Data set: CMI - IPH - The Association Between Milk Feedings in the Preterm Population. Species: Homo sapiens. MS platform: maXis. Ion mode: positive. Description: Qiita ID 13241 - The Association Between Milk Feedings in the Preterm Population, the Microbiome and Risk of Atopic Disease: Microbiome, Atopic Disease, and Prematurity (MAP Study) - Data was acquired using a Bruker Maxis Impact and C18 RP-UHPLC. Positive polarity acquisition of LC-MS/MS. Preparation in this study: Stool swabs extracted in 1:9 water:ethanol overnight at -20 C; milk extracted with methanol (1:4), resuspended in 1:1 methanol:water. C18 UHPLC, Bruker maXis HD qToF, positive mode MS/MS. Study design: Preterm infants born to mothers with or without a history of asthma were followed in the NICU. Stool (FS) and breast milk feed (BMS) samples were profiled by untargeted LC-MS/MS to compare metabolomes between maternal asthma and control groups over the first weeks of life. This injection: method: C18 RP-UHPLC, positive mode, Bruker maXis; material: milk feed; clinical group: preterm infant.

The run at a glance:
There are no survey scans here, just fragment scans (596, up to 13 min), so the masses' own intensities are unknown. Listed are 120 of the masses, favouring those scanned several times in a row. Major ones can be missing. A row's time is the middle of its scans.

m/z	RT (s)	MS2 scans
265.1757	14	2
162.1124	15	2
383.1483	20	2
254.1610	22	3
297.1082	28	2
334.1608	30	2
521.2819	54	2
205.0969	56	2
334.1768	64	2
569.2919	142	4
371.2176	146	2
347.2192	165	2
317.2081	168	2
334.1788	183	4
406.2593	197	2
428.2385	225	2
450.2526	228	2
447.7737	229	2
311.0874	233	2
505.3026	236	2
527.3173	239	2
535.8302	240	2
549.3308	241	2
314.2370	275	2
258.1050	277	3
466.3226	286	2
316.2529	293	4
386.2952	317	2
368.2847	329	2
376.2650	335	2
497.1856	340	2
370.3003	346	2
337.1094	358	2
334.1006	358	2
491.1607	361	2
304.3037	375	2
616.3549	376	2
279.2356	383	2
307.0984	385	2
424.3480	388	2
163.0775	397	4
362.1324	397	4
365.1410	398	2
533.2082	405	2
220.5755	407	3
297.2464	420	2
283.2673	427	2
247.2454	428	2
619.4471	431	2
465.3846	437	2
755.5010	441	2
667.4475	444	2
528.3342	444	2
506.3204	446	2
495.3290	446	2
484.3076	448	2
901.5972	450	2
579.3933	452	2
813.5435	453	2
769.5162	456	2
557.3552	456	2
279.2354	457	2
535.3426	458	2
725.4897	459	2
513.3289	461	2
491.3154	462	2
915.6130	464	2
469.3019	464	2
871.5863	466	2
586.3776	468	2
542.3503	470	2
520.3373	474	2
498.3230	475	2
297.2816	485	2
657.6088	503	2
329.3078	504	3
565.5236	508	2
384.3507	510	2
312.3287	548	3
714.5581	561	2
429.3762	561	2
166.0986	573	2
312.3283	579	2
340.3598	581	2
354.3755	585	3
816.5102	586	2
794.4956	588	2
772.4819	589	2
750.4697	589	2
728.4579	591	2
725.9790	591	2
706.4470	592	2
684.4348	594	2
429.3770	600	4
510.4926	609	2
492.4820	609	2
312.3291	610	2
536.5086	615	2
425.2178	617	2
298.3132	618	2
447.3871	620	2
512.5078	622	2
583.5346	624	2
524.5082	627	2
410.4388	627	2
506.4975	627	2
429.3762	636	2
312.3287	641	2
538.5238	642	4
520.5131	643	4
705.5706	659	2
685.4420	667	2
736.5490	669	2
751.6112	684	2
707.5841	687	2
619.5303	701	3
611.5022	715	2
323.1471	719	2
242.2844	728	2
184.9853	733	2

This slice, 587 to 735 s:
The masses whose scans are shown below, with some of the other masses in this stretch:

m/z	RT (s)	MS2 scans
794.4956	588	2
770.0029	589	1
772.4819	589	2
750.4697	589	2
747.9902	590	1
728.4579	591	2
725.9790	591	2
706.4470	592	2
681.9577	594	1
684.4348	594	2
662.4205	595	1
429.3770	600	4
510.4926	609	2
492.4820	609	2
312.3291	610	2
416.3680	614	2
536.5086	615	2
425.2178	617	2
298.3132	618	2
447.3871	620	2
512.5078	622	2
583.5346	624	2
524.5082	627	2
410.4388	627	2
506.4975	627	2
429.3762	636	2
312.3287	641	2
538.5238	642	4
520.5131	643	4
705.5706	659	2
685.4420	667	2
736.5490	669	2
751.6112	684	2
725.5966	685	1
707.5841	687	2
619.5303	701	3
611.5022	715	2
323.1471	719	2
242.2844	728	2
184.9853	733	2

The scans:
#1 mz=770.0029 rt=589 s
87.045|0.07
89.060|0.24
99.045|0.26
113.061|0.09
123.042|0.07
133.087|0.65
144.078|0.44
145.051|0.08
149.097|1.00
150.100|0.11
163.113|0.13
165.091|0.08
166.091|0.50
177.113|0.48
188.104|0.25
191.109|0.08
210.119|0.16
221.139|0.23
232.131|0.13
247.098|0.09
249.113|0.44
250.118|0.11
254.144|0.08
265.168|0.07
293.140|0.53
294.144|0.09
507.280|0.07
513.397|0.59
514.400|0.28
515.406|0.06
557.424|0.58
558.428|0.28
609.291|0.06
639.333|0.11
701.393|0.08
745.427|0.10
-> Low-mass fragments fit 89.060 C4H9O2+, 87.045 C4H7O2+. Possible markers: 89.060 (polyethylene glycol unit).

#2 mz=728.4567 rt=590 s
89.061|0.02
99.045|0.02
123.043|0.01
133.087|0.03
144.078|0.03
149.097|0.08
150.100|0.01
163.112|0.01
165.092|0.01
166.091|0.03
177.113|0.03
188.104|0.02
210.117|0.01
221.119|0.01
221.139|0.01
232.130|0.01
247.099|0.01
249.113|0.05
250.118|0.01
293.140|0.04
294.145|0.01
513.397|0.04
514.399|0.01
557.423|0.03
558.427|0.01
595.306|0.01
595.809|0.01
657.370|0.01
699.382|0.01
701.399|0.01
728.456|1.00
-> Tentative formulas, best first: C38H67NO10P+ 0.18. Low-mass fragments fit 89.061 C4H9O2+. Possible markers: 89.061 (polyethylene glycol unit).

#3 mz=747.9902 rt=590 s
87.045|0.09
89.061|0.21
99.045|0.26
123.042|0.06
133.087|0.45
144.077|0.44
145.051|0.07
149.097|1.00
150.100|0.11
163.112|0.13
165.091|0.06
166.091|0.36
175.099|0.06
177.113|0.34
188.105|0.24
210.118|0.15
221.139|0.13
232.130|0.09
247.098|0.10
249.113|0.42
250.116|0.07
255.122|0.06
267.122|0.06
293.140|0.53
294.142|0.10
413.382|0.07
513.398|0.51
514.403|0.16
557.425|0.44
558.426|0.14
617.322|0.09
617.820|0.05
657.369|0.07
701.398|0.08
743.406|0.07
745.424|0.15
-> Low-mass fragments fit 89.061 C4H9O2+, 87.045 C4H7O2+. Possible markers: 89.061 (polyethylene glycol unit).

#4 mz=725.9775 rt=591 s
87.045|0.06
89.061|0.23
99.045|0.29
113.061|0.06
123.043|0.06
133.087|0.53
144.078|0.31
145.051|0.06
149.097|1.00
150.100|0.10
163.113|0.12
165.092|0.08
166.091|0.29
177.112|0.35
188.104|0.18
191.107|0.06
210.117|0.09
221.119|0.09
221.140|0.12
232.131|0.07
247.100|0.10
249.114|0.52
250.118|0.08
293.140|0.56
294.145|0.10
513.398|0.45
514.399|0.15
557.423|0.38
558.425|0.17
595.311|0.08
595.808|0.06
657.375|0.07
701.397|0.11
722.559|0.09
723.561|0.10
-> Low-mass fragments fit 89.061 C4H9O2+, 87.045 C4H7O2+. Possible markers: 89.061 (polyethylene glycol unit).

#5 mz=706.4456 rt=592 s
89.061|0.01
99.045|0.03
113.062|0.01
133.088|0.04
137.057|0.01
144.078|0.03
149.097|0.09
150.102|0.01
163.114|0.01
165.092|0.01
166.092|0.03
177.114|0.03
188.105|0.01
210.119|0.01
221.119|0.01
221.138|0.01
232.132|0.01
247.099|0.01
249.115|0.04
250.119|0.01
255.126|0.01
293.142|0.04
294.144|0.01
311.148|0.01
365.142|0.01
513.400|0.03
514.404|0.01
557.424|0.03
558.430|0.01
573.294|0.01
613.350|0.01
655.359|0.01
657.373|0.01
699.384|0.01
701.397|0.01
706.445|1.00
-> Tentative formulas, best first: C37H66NNaO8P+ 0.33; C39H65NO8P+ 0.24. Low-mass fragments fit 89.061 C4H9O2+. Possible markers: 89.061 (polyethylene glycol unit).

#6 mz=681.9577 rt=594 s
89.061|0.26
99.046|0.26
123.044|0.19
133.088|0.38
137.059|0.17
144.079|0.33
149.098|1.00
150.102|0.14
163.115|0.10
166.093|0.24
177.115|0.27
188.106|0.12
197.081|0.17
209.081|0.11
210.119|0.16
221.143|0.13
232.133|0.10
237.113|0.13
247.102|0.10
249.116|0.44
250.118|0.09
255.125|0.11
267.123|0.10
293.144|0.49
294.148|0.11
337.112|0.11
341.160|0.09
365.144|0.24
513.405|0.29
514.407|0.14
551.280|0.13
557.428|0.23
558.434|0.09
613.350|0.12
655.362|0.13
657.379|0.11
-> Low-mass fragments fit 99.046 C5H7O2+, 89.061 C4H9O2+. Possible markers: 89.061 (polyethylene glycol unit).

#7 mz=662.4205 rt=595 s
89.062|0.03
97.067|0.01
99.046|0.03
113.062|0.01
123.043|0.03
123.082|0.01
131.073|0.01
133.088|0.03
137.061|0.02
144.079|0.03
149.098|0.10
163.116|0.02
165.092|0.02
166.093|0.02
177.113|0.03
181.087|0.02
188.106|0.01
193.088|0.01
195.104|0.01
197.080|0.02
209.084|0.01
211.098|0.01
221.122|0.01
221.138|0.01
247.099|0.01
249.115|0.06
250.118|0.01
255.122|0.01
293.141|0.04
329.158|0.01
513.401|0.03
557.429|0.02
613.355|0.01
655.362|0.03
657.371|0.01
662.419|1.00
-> Low-mass fragments fit 99.046 C5H7O2+, 97.067 C6H9O+, 89.062 C4H9O2+. Possible markers: 89.062 (polyethylene glycol unit).

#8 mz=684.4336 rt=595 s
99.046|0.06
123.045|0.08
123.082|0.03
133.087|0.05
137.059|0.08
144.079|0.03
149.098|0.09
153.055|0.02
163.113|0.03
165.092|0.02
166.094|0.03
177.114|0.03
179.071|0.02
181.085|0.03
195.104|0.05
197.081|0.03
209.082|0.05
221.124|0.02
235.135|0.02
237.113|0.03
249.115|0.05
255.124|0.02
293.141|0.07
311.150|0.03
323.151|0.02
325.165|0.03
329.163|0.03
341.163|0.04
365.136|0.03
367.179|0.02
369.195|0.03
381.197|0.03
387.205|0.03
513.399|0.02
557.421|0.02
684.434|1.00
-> Tentative formulas, best first: C43H58NO6+ 0.10. Low-mass fragments fit 99.046 C5H7O2+.

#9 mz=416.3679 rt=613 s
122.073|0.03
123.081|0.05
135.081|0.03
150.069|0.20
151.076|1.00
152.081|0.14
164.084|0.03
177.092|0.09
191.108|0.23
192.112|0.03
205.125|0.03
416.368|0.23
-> Tentative formulas, best first: C24H51NO2P+ 0.31.

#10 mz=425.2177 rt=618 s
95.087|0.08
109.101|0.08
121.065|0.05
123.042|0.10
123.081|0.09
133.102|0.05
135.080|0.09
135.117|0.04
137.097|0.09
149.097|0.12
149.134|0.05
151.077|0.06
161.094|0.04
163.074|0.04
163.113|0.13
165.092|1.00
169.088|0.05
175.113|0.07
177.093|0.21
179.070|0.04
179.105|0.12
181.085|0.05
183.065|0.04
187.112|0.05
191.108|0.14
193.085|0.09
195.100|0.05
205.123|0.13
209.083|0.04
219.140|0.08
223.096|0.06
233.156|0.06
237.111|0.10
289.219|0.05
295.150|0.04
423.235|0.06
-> Best ion formula, uncertain: C20H34NaO8+. The call may need more than this one scan.
Annotated peaks: 95.087 C7H11+ | 109.101 C8H13+ | 123.042 C5H8NaO2+ | 123.081 C8H11O+ | 133.102 C10H13+ | 137.097 C9H13O+ | 149.097 C10H13O+ | 149.134 C11H17+ | 151.077 C9H11O2+ | 161.094 C9H14NaO+ | 163.074 C8H12NaO2+ | 163.113 C11H15O+ | 165.092 C10H13O2+ | 169.088 C9H13O3+ | 175.113 C12H15O+ | 177.093 C11H13O2+ | 191.108 C12H15O2+ | 193.085 C9H14NaO3+ | 195.100 C9H16NaO3+ | 209.083 C11H13O4+ | 219.140 C14H19O2+ | 233.156 C15H21O2+

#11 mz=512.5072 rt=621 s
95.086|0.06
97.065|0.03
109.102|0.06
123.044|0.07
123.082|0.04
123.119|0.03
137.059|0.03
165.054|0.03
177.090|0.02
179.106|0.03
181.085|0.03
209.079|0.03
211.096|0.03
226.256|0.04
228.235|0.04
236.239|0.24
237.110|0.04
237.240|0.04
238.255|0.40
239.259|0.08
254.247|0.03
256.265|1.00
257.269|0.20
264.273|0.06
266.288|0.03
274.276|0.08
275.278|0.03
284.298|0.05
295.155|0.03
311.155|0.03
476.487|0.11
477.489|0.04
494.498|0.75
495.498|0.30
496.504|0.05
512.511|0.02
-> Likely formula C32H65NO3 ([M+H]+, ion C32H66NO3+). Class: Sphingolipids.
Annotated peaks: 95.086 C7H11+ | 109.102 C8H13+ | 236.239 C16H30N+ | 238.255 C16H32N+ | 256.265 C16H34NO+ | 264.273 C18H34N+ | 274.276 C16H36NO2+ | 284.298 C18H38NO+ | 476.487 C32H62NO+ (2 H2O lost) | 494.498 C32H64NO2+ (H2O lost) | 512.511 C32H66NO3+ (precursor)

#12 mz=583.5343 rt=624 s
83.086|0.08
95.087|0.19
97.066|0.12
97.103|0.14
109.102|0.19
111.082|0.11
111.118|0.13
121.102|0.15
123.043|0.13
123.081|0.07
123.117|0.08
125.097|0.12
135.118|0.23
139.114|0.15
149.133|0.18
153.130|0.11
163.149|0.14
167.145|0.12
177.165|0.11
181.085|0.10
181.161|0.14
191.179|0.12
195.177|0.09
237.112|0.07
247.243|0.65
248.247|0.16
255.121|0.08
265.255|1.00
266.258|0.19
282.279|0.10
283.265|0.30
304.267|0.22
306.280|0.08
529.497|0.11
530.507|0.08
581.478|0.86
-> Likely formula C36H70O5 ([M+H]+, ion C36H71O5+).
Annotated peaks: 83.086 C6H11+ | 95.087 C7H11+ | 97.066 C6H9O+ | 97.103 C7H13+ | 109.102 C8H13+ | 111.082 C7H11O+ | 111.118 C8H15+ | 121.102 C9H13+ | 123.043 C7H7O2+ | 123.081 C8H11O+ | 123.117 C9H15+ | 125.097 C8H13O+ | 135.118 C10H15+ | 139.114 C9H15O+ | 149.133 C11H17+ | 153.130 C10H17O+ | 163.149 C12H19+ | 167.145 C11H19O+ | 177.165 C13H21+ | 181.085 C10H13O3+ | 181.161 C12H21O+ | 191.179 C14H23+ | 195.177 C13H23O+ | 247.243 C18H31+ | 265.255 C18H33O+ | 283.265 C18H35O2+ | 529.497 C36H65O2+ (3 H2O lost)
Candidates for C36H70O5 [M+H]+, with the chance of each: 25% 12-(12-hydroxyoctadecanoyloxy)octadecanoic acid, CCCCCCC(O)CCCCCCCCCCC(=O)OC(CCCCCC)CCCCCCCCCCC(=O)O | 13% 2-(12-hydroxyoctadecanoyloxy)octadecanoic acid, CCCCCCCCCCCCCCCCC(OC(=O)CCCCCCCCCCC(O)CCCCCC)C(=O)O | 5% 12-(7-hydroxyoctadecanoyloxy)octadecanoic acid, CCCCCCCCCCCC(O)CCCCCC(=O)OC(CCCCCC)CCCCCCCCCCC(=O)O | 5% 2-(18-hydroxyoctadecanoyloxy)octadecanoic acid, CCCCCCCCCCCCCCCCC(OC(=O)CCCCCCCCCCCCCCCCCO)C(=O)O | 4% 12-hydroxyoctadecanoyl 12-hydroxyoctadecanoate, CCCCCCC(O)CCCCCCCCCCC(=O)OC(=O)CCCCCCCCCCC(O)CCCCCC | 48% other

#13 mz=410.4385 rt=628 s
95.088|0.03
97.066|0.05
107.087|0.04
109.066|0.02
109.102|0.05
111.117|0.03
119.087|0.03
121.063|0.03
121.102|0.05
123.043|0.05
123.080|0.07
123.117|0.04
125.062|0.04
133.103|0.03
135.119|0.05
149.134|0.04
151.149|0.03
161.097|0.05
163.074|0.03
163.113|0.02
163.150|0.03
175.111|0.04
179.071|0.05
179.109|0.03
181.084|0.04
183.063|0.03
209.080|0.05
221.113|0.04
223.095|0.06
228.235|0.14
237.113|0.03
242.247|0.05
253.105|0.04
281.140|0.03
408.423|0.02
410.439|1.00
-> Low-mass fragments fit 163.150 C12H19+, 135.119 C10H15+, 111.117 C8H15+, 107.087 C8H11+, 95.088 C7H11+.

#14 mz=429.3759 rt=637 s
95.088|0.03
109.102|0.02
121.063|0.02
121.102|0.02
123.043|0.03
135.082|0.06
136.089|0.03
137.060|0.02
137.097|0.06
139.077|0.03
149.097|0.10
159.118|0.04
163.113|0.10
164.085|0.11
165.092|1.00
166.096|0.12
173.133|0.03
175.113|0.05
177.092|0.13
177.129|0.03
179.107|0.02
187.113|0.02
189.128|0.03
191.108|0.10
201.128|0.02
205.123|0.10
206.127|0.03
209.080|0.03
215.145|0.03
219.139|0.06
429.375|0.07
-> Likely formula C29H48O2 ([M+H]+, ion C29H49O2+).
Annotated peaks: 135.082 C9H11O+ | 137.097 C9H13O+ | 149.097 C10H13O+ | 163.113 C11H15O+ | 165.092 C10H13O2+ | 175.113 C12H15O+ | 177.092 C11H13O2+ | 191.108 C12H15O2+ | 205.123 C13H17O2+ | 219.139 C14H19O2+ | 429.375 C29H49O2+ (precursor)

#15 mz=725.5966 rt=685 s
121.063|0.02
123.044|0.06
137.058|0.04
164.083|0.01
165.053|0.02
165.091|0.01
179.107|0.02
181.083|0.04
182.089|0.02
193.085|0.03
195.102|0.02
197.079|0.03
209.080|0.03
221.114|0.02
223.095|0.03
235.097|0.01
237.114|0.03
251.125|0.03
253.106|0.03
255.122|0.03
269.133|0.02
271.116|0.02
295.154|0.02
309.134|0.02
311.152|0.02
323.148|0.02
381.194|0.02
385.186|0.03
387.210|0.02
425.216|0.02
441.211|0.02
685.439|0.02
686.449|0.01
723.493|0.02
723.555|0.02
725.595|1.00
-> Tentative formulas, best first: C41H82NaO8+ 0.10.

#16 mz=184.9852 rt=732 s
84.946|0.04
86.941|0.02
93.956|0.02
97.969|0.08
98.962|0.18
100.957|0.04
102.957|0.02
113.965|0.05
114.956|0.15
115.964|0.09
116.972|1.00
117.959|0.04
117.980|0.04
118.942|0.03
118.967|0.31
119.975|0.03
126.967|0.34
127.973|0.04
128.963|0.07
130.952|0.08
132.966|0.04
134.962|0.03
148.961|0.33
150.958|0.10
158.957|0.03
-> Likely inorganic or metal-containing ion.

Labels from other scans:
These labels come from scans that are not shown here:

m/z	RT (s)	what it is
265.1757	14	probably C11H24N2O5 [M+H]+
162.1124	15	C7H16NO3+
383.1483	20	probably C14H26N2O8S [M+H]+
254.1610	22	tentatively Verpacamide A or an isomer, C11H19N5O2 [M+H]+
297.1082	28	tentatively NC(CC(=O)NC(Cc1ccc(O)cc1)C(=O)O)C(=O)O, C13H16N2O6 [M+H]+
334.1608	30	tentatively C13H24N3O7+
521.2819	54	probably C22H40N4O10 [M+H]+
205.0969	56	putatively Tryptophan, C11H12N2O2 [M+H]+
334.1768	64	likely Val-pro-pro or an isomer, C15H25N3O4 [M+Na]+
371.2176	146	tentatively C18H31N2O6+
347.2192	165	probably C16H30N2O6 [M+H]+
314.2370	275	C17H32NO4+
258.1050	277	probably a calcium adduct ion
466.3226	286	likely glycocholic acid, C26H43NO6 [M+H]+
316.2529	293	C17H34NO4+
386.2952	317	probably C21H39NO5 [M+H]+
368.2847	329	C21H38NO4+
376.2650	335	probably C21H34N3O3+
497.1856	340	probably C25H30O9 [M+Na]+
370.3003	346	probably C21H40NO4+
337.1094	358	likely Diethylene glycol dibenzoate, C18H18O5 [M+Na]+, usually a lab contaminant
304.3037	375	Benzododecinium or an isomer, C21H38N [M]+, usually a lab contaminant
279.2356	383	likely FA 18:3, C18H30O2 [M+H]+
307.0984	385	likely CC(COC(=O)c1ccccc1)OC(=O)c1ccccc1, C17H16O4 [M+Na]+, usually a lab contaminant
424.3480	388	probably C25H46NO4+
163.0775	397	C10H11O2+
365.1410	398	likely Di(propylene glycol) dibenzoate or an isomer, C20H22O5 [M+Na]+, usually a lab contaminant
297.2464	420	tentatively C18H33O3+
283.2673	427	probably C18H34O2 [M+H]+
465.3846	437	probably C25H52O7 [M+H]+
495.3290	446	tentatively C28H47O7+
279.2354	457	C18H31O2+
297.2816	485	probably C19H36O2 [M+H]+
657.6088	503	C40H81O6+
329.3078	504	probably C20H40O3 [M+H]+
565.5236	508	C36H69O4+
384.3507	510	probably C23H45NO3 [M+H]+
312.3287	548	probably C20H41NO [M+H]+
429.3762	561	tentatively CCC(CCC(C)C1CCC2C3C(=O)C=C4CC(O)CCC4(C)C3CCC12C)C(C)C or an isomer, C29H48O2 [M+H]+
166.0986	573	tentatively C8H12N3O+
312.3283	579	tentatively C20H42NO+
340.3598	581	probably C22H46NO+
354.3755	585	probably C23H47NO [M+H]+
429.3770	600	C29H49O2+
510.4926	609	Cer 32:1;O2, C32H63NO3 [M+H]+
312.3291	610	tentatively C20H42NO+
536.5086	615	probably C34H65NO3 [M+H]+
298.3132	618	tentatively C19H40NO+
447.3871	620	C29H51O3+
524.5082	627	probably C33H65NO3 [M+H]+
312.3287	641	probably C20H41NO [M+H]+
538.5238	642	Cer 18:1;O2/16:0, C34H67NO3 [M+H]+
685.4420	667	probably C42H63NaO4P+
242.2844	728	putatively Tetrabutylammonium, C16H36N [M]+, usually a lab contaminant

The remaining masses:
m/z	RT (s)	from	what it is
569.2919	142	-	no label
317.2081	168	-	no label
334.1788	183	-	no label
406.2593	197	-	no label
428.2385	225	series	probably an ethoxylated polymer, in a series 44.026 Da apart in neutral mass
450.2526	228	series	probably an ethoxylated polymer, in a series 44.026 Da apart in neutral mass
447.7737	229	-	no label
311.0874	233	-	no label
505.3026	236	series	probably an ethoxylated polymer, in a series 44.026 Da apart in neutral mass
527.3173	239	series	probably an ethoxylated polymer, in a series 44.026 Da apart in neutral mass
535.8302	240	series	probably an ethoxylated polymer, in a series 44.026 Da apart in neutral mass
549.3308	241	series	probably an ethoxylated polymer, in a series 44.026 Da apart in neutral mass
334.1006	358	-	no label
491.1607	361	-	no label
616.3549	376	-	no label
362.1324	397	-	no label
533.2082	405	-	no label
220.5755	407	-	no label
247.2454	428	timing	probably [M+H-2H2O]+ of the molecule that gives 283.2673 (C18H34O2)
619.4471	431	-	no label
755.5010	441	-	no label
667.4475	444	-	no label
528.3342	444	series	probably an ethoxylated polymer, in a series 44.026 Da apart in neutral mass
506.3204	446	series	probably an ethoxylated polymer, in a series 44.026 Da apart in neutral mass
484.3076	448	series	probably an ethoxylated polymer, in a series 44.026 Da apart in neutral mass
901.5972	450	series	probably an ethoxylated polymer, in a series 44.026 Da apart in neutral mass
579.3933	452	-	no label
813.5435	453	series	probably an ethoxylated polymer, in a series 44.026 Da apart in neutral mass
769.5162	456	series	probably an ethoxylated polymer, in a series 44.026 Da apart in neutral mass
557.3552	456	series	probably an ethoxylated polymer, in a series 44.026 Da apart in neutral mass
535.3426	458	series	probably an ethoxylated polymer, in a series 44.026 Da apart in neutral mass
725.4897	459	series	probably an ethoxylated polymer, in a series 44.026 Da apart in neutral mass
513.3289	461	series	probably an ethoxylated polymer, in a series 44.026 Da apart in neutral mass
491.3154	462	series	probably an ethoxylated polymer, in a series 44.026 Da apart in neutral mass
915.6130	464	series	probably an ethoxylated polymer, in a series 44.026 Da apart in neutral mass
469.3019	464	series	probably an ethoxylated polymer, in a series 44.026 Da apart in neutral mass
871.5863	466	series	probably an ethoxylated polymer, in a series 44.026 Da apart in neutral mass
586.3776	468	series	probably an ethoxylated polymer, in a series 44.026 Da apart in neutral mass
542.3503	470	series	probably an ethoxylated polymer, in a series 44.026 Da apart in neutral mass
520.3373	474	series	probably an ethoxylated polymer, in a series 44.026 Da apart in neutral mass
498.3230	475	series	probably an ethoxylated polymer, in a series 44.026 Da apart in neutral mass
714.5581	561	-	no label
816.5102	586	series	probably an ethoxylated polymer, in a series 44.026 Da apart in neutral mass
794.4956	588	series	probably an ethoxylated polymer, in a series 44.026 Da apart in neutral mass
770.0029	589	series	probably an ethoxylated polymer, in a series 44.026 Da apart in neutral mass
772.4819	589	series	probably an ethoxylated polymer, in a series 44.026 Da apart in neutral mass
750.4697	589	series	probably an ethoxylated polymer, in a series 44.026 Da apart in neutral mass
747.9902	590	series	probably an ethoxylated polymer, in a series 44.026 Da apart in neutral mass
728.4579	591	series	probably an ethoxylated polymer, in a series 44.026 Da apart in neutral mass
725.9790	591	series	probably an ethoxylated polymer, in a series 44.026 Da apart in neutral mass
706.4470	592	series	probably an ethoxylated polymer, in a series 44.026 Da apart in neutral mass
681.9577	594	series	probably an ethoxylated polymer, in a series 44.026 Da apart in neutral mass
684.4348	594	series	probably an ethoxylated polymer, in a series 44.026 Da apart in neutral mass
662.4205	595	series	probably an ethoxylated polymer, in a series 44.026 Da apart in neutral mass
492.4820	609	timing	probably [M+H-H2O]+ of the molecule that gives 510.4926 (Cer 32:1;O2)
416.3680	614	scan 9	no label
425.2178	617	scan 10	tentatively C20H34NaO8+
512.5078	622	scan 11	probably C32H65NO3 [M+H]+
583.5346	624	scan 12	probably C36H70O5 [M+H]+
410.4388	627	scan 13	no label
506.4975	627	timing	probably [M+H-H2O]+ of the molecule that gives 524.5082 (C33H65NO3)
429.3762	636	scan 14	probably C29H48O2 [M+H]+
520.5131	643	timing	probably [M+H-H2O]+ of the molecule that gives 538.5238 (Cer 18:1;O2/16:0)
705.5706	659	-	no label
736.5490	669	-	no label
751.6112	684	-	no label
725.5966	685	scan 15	no label
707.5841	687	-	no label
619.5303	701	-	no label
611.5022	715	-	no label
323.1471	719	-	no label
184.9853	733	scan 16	probably an inorganic or metal-containing ion

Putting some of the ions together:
- At 427 s, 2 masses probably come from one molecule, C18H34O2: 283.2673 [M+H]+ and 247.2454 [M+H-2H2O]+.
- At 609 s, 2 masses probably come from one molecule, Cer 32:1;O2 (C32H63NO3): 510.4926 [M+H]+ and 492.4820 [M+H-H2O]+.
- At 627 s, 2 masses probably come from one molecule, C33H65NO3: 524.5082 [M+H]+ and 506.4975 [M+H-H2O]+.
- At 642 s, 2 masses probably come from one molecule, Cer 18:1;O2/16:0 (C34H67NO3): 538.5238 [M+H]+ and 520.5131 [M+H-H2O]+.